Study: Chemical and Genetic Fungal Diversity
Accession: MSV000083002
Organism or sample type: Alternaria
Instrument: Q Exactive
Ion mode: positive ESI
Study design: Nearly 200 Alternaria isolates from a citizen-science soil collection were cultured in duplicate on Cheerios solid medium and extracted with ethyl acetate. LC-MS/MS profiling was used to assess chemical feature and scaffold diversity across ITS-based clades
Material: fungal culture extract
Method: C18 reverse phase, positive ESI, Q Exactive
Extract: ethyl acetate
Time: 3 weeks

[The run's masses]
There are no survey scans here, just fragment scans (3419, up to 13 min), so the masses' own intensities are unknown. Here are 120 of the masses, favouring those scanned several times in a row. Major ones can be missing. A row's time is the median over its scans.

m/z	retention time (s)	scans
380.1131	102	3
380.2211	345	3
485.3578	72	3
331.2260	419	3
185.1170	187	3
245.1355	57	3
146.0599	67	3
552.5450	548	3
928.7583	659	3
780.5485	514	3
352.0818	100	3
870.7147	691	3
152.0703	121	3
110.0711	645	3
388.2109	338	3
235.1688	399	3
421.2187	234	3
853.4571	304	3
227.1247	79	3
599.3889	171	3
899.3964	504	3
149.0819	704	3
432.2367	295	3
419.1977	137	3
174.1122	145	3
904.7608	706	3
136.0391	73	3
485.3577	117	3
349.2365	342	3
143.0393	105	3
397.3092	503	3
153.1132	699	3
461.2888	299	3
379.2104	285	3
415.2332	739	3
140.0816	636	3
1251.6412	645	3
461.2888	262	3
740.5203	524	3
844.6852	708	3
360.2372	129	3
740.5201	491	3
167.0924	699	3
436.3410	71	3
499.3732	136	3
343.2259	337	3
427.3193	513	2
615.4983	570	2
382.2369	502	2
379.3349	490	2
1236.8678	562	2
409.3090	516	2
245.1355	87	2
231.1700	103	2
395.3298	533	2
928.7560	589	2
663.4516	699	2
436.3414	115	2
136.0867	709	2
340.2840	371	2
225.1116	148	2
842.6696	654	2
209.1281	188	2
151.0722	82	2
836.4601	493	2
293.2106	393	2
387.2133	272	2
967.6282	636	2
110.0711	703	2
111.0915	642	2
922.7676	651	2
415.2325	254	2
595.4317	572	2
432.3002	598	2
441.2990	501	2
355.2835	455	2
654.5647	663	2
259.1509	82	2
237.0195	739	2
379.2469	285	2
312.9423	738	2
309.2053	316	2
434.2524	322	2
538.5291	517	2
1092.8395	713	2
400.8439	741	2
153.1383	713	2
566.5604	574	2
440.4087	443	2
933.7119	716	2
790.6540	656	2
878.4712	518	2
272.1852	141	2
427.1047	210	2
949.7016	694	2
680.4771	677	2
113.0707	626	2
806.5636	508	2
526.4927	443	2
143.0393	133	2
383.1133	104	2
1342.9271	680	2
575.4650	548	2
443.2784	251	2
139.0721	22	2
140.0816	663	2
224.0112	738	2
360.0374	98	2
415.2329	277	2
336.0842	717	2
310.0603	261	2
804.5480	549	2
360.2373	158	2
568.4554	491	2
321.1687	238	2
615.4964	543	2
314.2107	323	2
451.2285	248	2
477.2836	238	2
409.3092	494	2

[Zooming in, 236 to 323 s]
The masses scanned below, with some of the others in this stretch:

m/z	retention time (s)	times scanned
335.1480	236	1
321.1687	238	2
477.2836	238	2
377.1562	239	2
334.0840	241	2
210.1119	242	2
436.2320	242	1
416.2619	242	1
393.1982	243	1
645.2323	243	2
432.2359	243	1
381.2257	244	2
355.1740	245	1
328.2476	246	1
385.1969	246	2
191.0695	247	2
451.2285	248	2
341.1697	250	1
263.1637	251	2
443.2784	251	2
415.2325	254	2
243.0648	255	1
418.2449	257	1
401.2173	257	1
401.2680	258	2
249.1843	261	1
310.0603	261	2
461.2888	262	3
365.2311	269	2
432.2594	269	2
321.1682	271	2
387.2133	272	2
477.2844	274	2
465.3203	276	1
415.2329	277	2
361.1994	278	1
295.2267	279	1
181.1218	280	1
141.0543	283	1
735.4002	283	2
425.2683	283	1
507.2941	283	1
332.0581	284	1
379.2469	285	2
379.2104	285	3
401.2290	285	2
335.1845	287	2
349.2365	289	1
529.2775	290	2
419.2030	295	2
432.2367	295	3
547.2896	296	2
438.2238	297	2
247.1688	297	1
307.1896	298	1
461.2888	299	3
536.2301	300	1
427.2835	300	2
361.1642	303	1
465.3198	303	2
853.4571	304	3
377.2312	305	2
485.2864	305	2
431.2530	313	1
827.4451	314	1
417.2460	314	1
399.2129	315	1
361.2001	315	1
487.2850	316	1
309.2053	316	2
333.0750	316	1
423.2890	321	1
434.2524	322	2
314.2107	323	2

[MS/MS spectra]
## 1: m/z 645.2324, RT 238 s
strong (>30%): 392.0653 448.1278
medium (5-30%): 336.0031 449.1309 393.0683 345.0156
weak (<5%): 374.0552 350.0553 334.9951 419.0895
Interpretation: Best ion formula, uncertain: C33H39O13+. The selected precursor is its M+2 isotope peak.

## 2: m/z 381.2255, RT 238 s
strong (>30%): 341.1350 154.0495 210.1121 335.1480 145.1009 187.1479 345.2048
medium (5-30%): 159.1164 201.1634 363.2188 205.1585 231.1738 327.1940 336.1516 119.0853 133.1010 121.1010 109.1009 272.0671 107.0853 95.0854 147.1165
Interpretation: Losses from the precursor: 2 H2O to 345.2048, 3 H2O to 327.1940, C6H12O6 to 201.1634. C21H33O6+; most likely C21H32O6 as [M+H]+. No structure assigned. Estimated probability 0.89.

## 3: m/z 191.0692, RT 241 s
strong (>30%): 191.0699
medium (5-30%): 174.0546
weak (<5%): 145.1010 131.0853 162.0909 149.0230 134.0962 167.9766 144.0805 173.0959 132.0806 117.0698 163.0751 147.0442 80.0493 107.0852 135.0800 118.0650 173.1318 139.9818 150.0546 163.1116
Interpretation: Losses from the precursor: C3H6 to 149.0230. Best ion formula, uncertain: C11H11O3+. A better scan would help confirm this.

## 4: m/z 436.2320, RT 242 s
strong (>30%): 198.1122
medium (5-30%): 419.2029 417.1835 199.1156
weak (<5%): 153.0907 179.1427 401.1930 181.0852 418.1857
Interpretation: Best ion formula, uncertain: C23H34NO7+. Another ion of the same compound would help confirm this. Estimated probability 0.55.

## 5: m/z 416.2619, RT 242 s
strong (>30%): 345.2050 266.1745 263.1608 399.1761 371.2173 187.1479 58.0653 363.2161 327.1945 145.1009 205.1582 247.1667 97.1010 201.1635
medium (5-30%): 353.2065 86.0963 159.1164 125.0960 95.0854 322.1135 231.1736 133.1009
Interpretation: Best ion formula, uncertain: C21H38NO7+. Estimated probability 0.81.

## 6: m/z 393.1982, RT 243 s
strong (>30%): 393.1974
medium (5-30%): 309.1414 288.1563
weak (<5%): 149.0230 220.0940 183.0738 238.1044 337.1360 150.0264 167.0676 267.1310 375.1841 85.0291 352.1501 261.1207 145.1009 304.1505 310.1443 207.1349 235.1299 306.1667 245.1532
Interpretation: Losses from the precursor: C4H8 to 337.1360. C18H30N2NaO6+; most likely C18H30N2O6 as [M+Na]+. No structure assigned. A better scan would help confirm this. Estimated probability 0.74.
Possible structures for C18H30N2O6 [M+Na]+ (probability): CC(C)OCCOCc1ccc(OCC(O)CN(N=O)C(C)C)cc1O (in silico), p=6%; CC(C)OCCOCc1ccc(OCC(O)CN(N=O)C(C)C)c(O)c1 (in silico), p=3%; CC(CO)OCCOCc1ccc(OCC(O)CN(N=O)C(C)C)cc1 (in silico), p=3%; something else, p=88%

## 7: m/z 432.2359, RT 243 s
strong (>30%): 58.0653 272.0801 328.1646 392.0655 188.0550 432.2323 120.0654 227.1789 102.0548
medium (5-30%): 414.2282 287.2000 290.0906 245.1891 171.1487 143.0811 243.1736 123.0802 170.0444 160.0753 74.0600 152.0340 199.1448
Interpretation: C24H34NO6+; most likely C24H33NO6 as [M+H]+. No structure assigned. A better scan would help confirm this. Estimated probability 0.85.

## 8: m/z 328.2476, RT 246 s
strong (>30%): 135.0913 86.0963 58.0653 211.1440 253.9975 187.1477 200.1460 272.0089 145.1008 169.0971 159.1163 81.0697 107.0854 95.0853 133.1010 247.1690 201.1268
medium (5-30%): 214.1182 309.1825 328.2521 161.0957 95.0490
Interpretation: Best ion formula, uncertain: C18H34NO4+. Estimated probability 0.73.

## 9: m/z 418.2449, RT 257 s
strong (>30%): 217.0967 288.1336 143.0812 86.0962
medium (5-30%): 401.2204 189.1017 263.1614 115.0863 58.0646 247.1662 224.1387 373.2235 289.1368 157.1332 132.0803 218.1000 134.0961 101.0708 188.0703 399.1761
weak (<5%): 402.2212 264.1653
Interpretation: C21H32N5O4+; most likely C21H28N4O4 as [M+NH4]+. No structure assigned. A better scan would help confirm this. Estimated probability 0.71.

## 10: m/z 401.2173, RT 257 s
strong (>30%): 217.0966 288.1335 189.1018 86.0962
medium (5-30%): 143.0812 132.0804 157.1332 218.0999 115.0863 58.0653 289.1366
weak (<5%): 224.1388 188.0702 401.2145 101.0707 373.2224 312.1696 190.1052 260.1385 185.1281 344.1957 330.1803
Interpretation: Elutes with scan 9, and the two masses fit one molecule, C21H28N4O4, as [M+NH4]+ there and [M+H]+ here. [M+H]+ of C21H28N4O4; a weak lead is CC(C)CC1NC(=O)C(C)NC(=O)CNC(=O)C(=Cc2ccccc2)N(C)C1=O or something close to it. Estimated probability 0.51. Likely class: Carboxylic acids and derivatives.
Possible structures for C21H28N4O4 [M+H]+ (probability): CC(C)CC1NC(=O)C(C)NC(=O)CNC(=O)C(=Cc2ccccc2)N(C)C1=O, p=22%; CCC(C)C1NC(=O)C(C)NC(=O)CNC(=O)C(=Cc2ccccc2)N(C)C1=O (in silico), p=3%; something else, p=75%

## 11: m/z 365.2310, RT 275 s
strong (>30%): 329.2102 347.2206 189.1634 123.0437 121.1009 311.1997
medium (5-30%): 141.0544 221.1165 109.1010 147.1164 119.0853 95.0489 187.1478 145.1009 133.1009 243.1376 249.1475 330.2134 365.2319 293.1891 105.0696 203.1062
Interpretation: The ion is C21H33O5+. Estimated probability 1.00.

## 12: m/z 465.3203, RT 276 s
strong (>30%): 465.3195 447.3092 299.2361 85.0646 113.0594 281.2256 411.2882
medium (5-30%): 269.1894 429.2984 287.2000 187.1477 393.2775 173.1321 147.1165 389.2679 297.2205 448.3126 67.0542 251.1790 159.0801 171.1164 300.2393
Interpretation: The ion is C27H45O6+. Estimated probability 1.00. Likely class: Steroids and steroid derivatives.

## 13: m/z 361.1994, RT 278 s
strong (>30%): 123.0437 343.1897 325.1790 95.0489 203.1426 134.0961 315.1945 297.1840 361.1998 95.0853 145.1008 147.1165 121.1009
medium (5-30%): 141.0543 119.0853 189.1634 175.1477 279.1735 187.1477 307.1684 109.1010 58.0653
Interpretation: The ion is C21H29O5+. Estimated probability 1.00. Likely class: Prenol lipids.

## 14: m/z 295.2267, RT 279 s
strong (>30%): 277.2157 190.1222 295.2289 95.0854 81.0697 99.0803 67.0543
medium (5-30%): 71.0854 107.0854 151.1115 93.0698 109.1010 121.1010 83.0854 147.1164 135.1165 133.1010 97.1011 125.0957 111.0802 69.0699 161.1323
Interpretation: The ion is C18H31O3+. Estimated probability 1.00.

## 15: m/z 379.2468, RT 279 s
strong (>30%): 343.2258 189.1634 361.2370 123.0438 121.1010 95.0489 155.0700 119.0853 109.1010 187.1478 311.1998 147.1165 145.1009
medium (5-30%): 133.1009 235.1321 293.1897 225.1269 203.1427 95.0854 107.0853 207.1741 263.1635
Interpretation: The ion is C22H35O5+. Estimated probability 1.00. Likely class: Prenol lipids.

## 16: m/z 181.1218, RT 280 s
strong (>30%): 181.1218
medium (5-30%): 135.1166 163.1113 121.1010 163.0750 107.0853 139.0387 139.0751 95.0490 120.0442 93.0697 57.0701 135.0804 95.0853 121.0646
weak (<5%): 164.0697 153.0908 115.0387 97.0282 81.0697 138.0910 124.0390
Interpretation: The ion is C11H17O2+. Estimated probability 1.00.

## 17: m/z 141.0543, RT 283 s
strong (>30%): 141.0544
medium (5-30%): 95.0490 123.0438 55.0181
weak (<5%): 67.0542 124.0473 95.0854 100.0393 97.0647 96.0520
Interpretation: The ion is C7H9O3+. Estimated probability 1.00.

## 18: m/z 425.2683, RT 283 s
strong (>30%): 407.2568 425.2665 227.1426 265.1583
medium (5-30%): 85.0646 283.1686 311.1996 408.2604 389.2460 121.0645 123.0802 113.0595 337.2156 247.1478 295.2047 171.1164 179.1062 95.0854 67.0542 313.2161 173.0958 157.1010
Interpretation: The ion is C27H37O4+. Estimated probability 1.00.

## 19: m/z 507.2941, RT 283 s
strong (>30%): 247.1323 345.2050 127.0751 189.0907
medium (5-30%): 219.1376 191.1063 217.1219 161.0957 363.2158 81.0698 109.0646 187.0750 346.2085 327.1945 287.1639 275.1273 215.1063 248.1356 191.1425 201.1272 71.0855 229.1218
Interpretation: The ion is C28H43O8+. Estimated probability 0.94.

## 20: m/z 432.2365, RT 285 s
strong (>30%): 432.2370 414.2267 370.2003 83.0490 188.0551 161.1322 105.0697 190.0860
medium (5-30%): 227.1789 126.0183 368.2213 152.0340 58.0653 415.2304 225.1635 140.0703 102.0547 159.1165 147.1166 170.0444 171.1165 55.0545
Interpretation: C24H34NO6+; most likely C24H33NO6 as [M+H]+. No structure assigned. Estimated probability 0.98.

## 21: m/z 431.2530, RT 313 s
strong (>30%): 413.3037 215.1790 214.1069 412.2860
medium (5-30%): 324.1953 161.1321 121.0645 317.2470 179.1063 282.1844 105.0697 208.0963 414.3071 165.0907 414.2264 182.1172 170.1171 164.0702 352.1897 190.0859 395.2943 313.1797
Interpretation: Losses from the precursor: NH3 to 414.2264. C24H35N2O5+; most likely C24H31NO5 as [M+NH4]+. No structure assigned. Estimated probability 0.80.

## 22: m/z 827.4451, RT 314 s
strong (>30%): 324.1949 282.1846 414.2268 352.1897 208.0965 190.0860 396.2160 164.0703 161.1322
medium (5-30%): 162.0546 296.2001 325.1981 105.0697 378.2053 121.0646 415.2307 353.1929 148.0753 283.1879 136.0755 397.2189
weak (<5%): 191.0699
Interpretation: Appears at about the same time as scan 21, and the two masses fit one molecule, C24H31NO5, as [M+NH4]+ there and [2M+H]+ here. The ion is then C48H63N2O10+.

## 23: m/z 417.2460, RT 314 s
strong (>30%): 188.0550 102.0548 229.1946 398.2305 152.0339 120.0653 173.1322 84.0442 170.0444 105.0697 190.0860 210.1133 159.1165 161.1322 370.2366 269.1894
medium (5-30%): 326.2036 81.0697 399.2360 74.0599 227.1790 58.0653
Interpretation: Best ion formula, uncertain: C24H34NO5+. The selected precursor is its M+1 isotope peak. Estimated probability 0.78.

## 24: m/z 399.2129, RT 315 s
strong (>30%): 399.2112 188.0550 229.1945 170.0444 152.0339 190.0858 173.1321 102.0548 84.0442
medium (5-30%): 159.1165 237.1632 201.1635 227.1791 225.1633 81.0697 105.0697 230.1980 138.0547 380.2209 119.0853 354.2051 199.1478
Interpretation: C22H32NaO5+; most likely C22H32O5 as [M+Na]+. No structure assigned. A better scan would help confirm this. Estimated probability 0.91.

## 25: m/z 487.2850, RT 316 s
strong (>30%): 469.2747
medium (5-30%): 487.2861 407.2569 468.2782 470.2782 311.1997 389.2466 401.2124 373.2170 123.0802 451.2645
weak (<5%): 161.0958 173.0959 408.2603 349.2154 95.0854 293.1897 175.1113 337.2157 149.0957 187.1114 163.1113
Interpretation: Losses from the precursor: H2O to 469.2747. Small ions: 123.0802 C8H11O+. Formula: undetermined. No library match.

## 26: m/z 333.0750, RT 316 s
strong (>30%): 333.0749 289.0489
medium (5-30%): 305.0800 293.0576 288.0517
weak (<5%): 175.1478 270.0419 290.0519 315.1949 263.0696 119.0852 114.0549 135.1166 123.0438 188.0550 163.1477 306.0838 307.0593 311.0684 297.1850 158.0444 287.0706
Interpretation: Losses from the precursor: CO to 305.0800. C20H13O5+; most likely C20H12O5 as [M+H]+. No structure assigned. Estimated probability 0.75.

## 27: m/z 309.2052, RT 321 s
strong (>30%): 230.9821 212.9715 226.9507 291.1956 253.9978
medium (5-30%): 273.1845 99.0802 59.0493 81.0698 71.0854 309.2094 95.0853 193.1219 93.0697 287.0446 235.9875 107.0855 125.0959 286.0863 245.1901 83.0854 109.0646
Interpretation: Losses from the precursor: H2O to 291.1956, 2 H2O to 273.1845, CH2O2 + H2O to 245.1901. Best ion formula, uncertain: C18H29O4+. Estimated probability 0.60.

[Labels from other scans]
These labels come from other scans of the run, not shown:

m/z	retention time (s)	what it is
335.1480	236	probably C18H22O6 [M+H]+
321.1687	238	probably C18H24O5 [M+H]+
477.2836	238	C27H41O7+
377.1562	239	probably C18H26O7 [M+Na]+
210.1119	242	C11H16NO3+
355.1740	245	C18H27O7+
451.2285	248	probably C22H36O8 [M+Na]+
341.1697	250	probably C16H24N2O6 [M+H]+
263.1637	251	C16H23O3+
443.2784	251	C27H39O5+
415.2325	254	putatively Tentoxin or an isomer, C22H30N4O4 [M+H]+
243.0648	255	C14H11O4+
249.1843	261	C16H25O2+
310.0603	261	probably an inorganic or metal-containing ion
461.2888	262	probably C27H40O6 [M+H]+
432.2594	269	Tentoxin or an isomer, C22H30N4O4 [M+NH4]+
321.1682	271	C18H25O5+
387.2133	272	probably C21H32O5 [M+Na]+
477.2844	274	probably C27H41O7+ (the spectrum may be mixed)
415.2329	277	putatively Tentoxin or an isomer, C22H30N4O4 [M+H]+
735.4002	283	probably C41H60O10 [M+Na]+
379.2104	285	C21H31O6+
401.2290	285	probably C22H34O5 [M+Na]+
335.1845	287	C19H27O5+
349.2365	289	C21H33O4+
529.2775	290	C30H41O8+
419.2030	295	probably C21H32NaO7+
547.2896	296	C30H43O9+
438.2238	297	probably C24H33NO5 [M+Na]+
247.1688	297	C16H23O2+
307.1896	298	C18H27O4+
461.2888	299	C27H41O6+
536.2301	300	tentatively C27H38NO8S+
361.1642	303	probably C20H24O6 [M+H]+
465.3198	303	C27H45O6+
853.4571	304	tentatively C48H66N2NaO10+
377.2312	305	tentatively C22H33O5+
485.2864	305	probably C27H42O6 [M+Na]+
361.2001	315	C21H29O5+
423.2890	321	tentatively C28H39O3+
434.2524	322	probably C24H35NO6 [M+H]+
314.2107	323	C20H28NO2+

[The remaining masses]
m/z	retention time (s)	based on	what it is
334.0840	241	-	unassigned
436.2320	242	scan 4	tentatively C23H34NO7+
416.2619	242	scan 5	tentatively C21H38NO7+
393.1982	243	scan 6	probably C18H30N2O6 [M+Na]+
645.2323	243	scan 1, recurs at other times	perhaps an isotope peak of C33H39O13+ (perhaps background, or a peak's tail)
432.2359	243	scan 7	probably C24H33NO6 [M+H]+
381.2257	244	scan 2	probably C21H32O6 [M+H]+
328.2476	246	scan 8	tentatively C18H34NO4+
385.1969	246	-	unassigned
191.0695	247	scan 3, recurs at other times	tentatively C11H11O3+ (perhaps background, or a peak's tail)
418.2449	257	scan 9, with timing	probably [M+NH4]+ of the molecule that gives 401.2173 (C21H28N4O4)
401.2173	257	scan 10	tentatively CC(C)CC1NC(=O)C(C)NC(=O)CNC(=O)C(=Cc2ccccc2)N(C)C1=O or an isomer, C21H28N4O4 [M+H]+
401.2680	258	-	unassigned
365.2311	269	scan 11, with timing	probably [M+H]+ of the molecule that gives 387.2133 (C21H32O5)
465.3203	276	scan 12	C27H45O6+
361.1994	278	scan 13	C21H29O5+
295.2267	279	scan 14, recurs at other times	C18H31O3+ (perhaps background, or a peak's tail)
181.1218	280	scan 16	C11H17O2+
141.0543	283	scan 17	C7H9O3+
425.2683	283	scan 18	C27H37O4+
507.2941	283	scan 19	C28H43O8+
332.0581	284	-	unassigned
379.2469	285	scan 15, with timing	probably [M+H]+ of the molecule that gives 401.2290 (C22H34O5)
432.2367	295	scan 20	probably C24H33NO6 [M+H]+
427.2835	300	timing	probably [M+H-2H2O]+ of the molecule that gives 485.2864 (C27H42O6)
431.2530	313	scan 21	probably C24H31NO5 [M+NH4]+
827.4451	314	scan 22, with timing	probably [2M+H]+ of the molecule that gives 431.2530 (C24H31NO5)
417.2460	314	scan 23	perhaps an isotope peak of C24H34NO5+
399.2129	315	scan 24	probably C22H32O5 [M+Na]+
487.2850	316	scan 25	unassigned
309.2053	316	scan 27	tentatively C18H29O4+
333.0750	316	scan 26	probably C20H12O5 [M+H]+

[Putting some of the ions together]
- At 257 s, 2 masses probably come from one molecule, tentatively CC(C)CC1NC(=O)C(C)NC(=O)CNC(=O)C(=Cc2ccccc2)N(C)C1=O or an isomer (C21H28N4O4): 401.2173 [M+H]+ and 418.2449 [M+NH4]+.
- At 272 s, 2 masses probably come from one molecule, C21H32O5: 387.2133 [M+Na]+ and 365.2311 [M+H]+.
- At 285 s, 2 masses probably come from one molecule, C22H34O5: 401.2290 [M+Na]+ and 379.2469 [M+H]+.
- At 305 s, 2 masses probably come from one molecule, C27H42O6: 485.2864 [M+Na]+ and 427.2835 [M+H-2H2O]+.
- At 313 s, 2 masses probably come from one molecule, C24H31NO5: 431.2530 [M+NH4]+ and 827.4451 [2M+H]+.